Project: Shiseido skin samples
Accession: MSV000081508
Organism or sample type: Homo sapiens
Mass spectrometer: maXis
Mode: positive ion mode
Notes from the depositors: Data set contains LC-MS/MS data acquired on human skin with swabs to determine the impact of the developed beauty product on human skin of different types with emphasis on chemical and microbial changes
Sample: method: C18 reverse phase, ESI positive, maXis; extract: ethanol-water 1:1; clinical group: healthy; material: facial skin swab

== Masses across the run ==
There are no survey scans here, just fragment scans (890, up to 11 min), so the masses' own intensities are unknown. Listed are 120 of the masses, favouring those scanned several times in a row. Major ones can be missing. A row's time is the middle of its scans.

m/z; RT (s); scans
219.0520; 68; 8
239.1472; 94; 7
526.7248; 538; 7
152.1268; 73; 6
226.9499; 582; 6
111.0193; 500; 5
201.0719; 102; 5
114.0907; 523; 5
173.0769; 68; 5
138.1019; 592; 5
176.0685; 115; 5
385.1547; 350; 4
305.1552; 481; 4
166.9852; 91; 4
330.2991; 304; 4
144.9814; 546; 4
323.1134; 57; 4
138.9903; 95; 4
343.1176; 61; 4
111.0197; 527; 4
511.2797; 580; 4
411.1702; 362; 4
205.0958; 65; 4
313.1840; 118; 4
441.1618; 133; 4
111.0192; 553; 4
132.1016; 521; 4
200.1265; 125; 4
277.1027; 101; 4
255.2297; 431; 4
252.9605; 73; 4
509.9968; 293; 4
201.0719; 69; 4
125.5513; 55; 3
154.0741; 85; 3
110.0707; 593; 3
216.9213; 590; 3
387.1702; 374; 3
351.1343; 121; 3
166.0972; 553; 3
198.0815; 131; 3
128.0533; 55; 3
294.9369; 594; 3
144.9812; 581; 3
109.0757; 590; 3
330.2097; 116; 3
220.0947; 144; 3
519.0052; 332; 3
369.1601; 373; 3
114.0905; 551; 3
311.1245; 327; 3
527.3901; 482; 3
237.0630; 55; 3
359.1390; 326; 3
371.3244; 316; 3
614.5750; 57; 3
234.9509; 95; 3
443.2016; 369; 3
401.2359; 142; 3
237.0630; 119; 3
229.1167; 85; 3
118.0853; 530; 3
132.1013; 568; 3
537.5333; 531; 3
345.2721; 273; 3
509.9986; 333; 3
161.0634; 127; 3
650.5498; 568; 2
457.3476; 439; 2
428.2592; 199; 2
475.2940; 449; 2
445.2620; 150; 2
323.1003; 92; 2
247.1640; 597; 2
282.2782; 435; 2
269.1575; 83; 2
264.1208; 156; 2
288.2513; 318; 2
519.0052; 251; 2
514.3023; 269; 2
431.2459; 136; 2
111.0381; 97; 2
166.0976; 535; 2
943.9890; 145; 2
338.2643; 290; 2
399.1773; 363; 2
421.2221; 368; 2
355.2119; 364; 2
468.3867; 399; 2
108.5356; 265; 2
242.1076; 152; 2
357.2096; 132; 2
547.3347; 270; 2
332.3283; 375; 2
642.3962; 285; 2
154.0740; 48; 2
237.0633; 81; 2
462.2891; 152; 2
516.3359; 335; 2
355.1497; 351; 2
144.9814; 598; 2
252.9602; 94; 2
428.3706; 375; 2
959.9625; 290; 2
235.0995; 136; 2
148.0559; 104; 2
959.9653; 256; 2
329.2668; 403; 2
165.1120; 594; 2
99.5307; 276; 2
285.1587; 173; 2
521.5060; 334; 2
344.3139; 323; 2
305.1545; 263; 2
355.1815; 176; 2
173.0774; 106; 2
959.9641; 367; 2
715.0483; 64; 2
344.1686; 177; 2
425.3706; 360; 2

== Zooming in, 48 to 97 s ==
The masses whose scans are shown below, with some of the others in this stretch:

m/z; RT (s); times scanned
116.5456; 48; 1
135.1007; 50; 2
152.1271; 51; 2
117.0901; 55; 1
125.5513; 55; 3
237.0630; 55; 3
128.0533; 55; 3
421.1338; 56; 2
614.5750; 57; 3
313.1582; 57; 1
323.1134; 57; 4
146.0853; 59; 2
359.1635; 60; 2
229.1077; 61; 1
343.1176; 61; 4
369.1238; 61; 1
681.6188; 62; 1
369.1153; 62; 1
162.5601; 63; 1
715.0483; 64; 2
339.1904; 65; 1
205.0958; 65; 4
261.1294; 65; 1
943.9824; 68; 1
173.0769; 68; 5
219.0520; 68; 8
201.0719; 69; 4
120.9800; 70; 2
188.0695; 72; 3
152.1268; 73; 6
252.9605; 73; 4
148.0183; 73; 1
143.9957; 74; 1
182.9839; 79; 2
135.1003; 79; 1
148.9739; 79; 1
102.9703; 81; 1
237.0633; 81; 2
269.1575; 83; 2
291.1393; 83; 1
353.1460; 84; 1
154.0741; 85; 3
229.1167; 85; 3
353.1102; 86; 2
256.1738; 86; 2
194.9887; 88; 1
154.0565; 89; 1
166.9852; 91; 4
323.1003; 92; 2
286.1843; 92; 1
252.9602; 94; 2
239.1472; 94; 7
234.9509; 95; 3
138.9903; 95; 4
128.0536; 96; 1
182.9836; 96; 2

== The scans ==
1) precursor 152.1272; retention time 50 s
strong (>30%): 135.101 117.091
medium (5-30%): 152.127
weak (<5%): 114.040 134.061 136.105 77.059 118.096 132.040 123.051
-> Neutral losses: NH3 to 135.101, H2O + NH3 to 117.091. Likely formula C6H14O3 ([M+NH4]+, ion C6H18NO3+). (p = 0.81). Class: Organooxygen compounds.
Candidates for C6H14O3 [M+NH4]+, with the chance of each:
  1,1'-oxydi-2-propanol, CC(O)COCC(C)O (0.17)
  poly(propylene glycol) macromolecule, CC(O)COC(C)CO (0.12)
  3-(3-hydroxypropoxy)propan-1-ol, OCCCOCCCO (0.07)
  not listed (0.64)

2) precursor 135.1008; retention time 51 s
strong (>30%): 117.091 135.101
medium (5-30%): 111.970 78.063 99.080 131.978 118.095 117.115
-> Appears at about the same time as scan 1, and together they fit one molecule, C6H14O3, as [M+NH4]+ there and [M+H]+ here. The ion is then C6H15O3+.

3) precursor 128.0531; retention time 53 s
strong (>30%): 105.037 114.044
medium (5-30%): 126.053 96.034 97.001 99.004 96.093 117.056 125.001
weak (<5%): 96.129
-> Best ion formula, uncertain: C6H10NS+. A better scan would help confirm this. Much of the strong signal is not assigned to this ion.

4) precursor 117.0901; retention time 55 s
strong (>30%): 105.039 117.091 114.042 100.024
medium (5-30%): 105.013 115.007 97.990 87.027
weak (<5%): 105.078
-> Best ion formula, uncertain: C6H13O2+. A better scan would help confirm this. Much of the strong signal is not assigned to this ion.

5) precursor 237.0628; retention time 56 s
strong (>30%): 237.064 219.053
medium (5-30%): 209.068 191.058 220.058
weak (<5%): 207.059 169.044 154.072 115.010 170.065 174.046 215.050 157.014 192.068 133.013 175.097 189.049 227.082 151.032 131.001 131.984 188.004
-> Reads as metal adduct ion. (p = 0.87)

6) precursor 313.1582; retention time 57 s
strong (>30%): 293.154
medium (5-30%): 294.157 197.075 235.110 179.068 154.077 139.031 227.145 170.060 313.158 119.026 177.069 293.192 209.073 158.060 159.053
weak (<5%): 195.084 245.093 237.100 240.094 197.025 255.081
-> Neutral losses: HF to 293.154, C6H6 to 235.110.

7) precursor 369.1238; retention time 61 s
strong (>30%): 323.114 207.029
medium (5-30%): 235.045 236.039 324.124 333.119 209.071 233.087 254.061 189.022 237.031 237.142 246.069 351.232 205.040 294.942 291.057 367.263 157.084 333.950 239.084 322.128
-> Formula candidates: C15H21N4O5S+ 0.08.

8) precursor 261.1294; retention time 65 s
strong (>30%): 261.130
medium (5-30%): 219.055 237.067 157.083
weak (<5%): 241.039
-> Best ion formula, uncertain: C10H22NaO6+. This ion alone may not settle the call.

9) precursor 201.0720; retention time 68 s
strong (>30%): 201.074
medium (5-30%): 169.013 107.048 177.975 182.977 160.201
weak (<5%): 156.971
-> Reads as inorganic or metal-containing ion. A better scan would help confirm this. (p = 0.67)

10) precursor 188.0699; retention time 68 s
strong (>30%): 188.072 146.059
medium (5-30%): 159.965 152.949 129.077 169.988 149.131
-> Neutral losses: C2H2O to 146.059. Composition C11H10NO2+; not identified further. A better scan would help confirm this.

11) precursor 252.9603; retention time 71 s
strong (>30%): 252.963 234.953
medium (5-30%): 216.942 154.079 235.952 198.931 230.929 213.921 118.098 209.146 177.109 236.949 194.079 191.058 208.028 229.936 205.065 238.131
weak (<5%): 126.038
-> Reads as inorganic or metal-containing ion. A better scan would help confirm this. (p = 0.76)

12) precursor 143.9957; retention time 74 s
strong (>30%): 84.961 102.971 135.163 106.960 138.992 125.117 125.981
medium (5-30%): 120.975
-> Reads as inorganic or metal-containing ion. A better scan would help confirm this. (p = 0.66)

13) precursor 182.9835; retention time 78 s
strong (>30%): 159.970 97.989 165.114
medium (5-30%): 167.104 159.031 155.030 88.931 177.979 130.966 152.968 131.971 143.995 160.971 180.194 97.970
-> Reads as inorganic or metal-containing ion. A better scan would help confirm this. (p = 0.69)

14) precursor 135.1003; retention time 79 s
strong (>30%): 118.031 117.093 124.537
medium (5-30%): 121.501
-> Composition C6H15O3+; not identified further. A better scan would help confirm this. Much of the strong signal is not assigned to this ion.

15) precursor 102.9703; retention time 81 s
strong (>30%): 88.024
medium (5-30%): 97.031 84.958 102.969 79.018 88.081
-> Reads as inorganic or metal-containing ion. A better scan would help confirm this. (p = 0.74)

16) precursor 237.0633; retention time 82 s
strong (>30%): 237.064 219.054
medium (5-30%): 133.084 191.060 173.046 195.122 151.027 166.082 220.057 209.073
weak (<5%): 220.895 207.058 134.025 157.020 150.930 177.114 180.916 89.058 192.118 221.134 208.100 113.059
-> Neutral losses: H2O to 219.054. Likely formula C14H8N2O2 ([M+H]+, ion C14H9N2O2+). A better scan would help confirm this. (p = 0.72).
Candidates for C14H8N2O2 [M+H]+, with the chance of each:
  Quinolactacide, O=C1c2c([nH]c3ccccc3c2=O)-c2cccn21 (0.15)
  O=c1[nH]c2cccc3c(=O)[nH]c4cccc1c4c23 (0.03)
  not listed (0.82)

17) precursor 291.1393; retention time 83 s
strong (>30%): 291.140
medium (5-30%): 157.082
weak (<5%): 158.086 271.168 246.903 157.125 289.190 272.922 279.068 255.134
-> Likely formula C11H24O7 ([M+Na]+, ion C11H24NaO7+). This ion alone may not settle the call. (p = 0.74)

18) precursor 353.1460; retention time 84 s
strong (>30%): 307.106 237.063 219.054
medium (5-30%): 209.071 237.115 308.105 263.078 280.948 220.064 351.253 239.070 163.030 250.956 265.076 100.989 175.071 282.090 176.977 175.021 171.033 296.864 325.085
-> Neutral losses: C2H6O to 307.106. Best ion formula, uncertain: C20H21N2O4+. A better scan would help confirm this. (p = 0.63)

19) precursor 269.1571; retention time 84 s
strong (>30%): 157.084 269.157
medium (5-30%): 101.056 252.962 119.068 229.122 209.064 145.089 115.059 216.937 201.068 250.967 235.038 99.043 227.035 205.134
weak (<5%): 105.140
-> Appears at about the same time as scan 17, and the two masses fit one molecule, C11H24O7, as [M+Na]+ there and [M+H]+ here. That would make the ion C11H25O7+.

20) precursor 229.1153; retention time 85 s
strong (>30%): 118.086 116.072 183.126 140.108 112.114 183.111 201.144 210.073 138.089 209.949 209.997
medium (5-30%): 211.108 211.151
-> Neutral losses: CH2O2 to 183.111. Fragments with one fitting formula: 118.086 C5H12NO2+, 116.072 C5H10NO2+, 112.114 C7H14N+.

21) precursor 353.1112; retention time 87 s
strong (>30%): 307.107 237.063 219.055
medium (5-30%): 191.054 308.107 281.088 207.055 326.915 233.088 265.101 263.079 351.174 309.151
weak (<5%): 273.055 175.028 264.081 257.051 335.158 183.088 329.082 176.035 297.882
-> Neutral losses: CH2O2 to 307.107. Best ion formula, uncertain: C19H17N2O5+. A better scan would help confirm this. (p = 0.69)

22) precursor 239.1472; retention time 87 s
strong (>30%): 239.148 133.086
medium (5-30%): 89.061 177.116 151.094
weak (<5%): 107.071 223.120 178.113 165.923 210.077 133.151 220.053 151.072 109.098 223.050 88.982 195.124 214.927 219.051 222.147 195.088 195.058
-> [M+H]+ of C10H22O6, probably pentaethylene glycol, OCCOCCOCCOCCOCCO. (p = 0.85). Class: Organooxygen compounds. A better scan would help confirm this.
Candidates for C10H22O6 [M+H]+, with the chance of each:
  pentaethylene glycol, OCCOCCOCCOCCOCCO (0.85)
  not listed (0.15)

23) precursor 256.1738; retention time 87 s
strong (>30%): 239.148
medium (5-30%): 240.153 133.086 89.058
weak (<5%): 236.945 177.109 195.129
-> Neutral losses: NH3 to 239.148. Formula candidates: C14H26NOS+ 0.39.

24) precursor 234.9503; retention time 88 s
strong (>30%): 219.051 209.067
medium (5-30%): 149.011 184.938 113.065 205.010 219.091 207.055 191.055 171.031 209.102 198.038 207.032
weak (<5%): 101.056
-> Reads as inorganic or metal-containing ion. A better scan would help confirm this. (p = 0.55)

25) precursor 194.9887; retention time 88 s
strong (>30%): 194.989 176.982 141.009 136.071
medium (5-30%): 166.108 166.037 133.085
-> Composition C6H4NaO6+; not identified further. A better scan would help confirm this.

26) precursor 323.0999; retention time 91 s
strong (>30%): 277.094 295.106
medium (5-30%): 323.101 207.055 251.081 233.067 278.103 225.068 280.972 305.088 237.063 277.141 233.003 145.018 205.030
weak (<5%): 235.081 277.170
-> Neutral losses: CO to 295.106, CH2O2 to 277.094. Best ion formula, uncertain: C18H15N2O4+. A better scan would help confirm this. (p = 0.68)

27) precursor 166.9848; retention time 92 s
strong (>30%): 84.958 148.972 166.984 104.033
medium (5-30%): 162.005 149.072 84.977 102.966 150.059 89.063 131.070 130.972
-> Reads as inorganic or metal-containing ion. A better scan would help confirm this. (p = 0.51)

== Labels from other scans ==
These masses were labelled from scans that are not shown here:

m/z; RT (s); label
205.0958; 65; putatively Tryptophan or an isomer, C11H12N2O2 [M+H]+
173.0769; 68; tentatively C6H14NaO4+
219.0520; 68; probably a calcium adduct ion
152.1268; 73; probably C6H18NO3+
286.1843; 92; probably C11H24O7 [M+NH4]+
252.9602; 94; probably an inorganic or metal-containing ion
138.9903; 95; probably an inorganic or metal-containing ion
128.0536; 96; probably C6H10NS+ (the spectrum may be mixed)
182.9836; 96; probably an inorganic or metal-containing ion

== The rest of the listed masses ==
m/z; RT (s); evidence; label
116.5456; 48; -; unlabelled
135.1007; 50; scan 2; probably C6H14O3 [M+H]+
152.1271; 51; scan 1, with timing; probably [M+NH4]+ of the molecule that gives 135.1007 (C6H14O3)
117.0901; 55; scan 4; tentatively C6H13O2+ (the spectrum may be mixed)
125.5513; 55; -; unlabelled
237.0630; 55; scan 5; probably a metal adduct ion
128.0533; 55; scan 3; tentatively C6H10NS+ (the spectrum may be mixed)
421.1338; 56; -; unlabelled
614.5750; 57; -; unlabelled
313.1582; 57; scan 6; unlabelled
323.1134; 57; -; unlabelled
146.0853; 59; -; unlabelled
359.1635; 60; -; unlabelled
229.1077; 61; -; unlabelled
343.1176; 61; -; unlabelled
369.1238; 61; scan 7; unlabelled
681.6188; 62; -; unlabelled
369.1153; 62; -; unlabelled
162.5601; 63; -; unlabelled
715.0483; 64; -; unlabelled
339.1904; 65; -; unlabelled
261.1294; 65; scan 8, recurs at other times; tentatively C10H22NaO6+ (perhaps background, or a peak's tail)
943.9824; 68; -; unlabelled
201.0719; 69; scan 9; probably an inorganic or metal-containing ion
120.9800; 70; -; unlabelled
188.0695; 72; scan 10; probably C11H10NO2+
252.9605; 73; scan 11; probably an inorganic or metal-containing ion
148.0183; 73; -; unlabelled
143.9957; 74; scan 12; probably an inorganic or metal-containing ion
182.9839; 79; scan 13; probably an inorganic or metal-containing ion
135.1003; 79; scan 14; probably C6H15O3+ (the spectrum may be mixed)
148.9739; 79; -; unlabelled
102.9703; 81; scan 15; probably an inorganic or metal-containing ion
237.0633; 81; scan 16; probably C14H8N2O2 [M+H]+
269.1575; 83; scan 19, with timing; probably [M+H]+ of the molecule that gives 291.1393 (C11H24O7)
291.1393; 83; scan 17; probably C11H24O7 [M+Na]+
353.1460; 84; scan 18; tentatively C20H21N2O4+
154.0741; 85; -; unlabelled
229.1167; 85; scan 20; unlabelled
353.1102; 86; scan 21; tentatively C19H17N2O5+
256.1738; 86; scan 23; unlabelled
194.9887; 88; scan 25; probably C6H4NaO6+
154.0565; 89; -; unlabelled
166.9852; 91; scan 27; probably an inorganic or metal-containing ion
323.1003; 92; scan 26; tentatively C18H15N2O4+
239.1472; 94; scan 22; likely pentaethylene glycol, C10H22O6 [M+H]+, usually a lab contaminant
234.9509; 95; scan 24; probably an inorganic or metal-containing ion

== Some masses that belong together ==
- At 50 s, 2 masses probably come from one molecule, C6H14O3: 135.1007 [M+H]+ and 152.1271 [M+NH4]+.
- At 83 s, 2 masses probably come from one molecule, C11H24O7: 291.1393 [M+Na]+ and 269.1575 [M+H]+.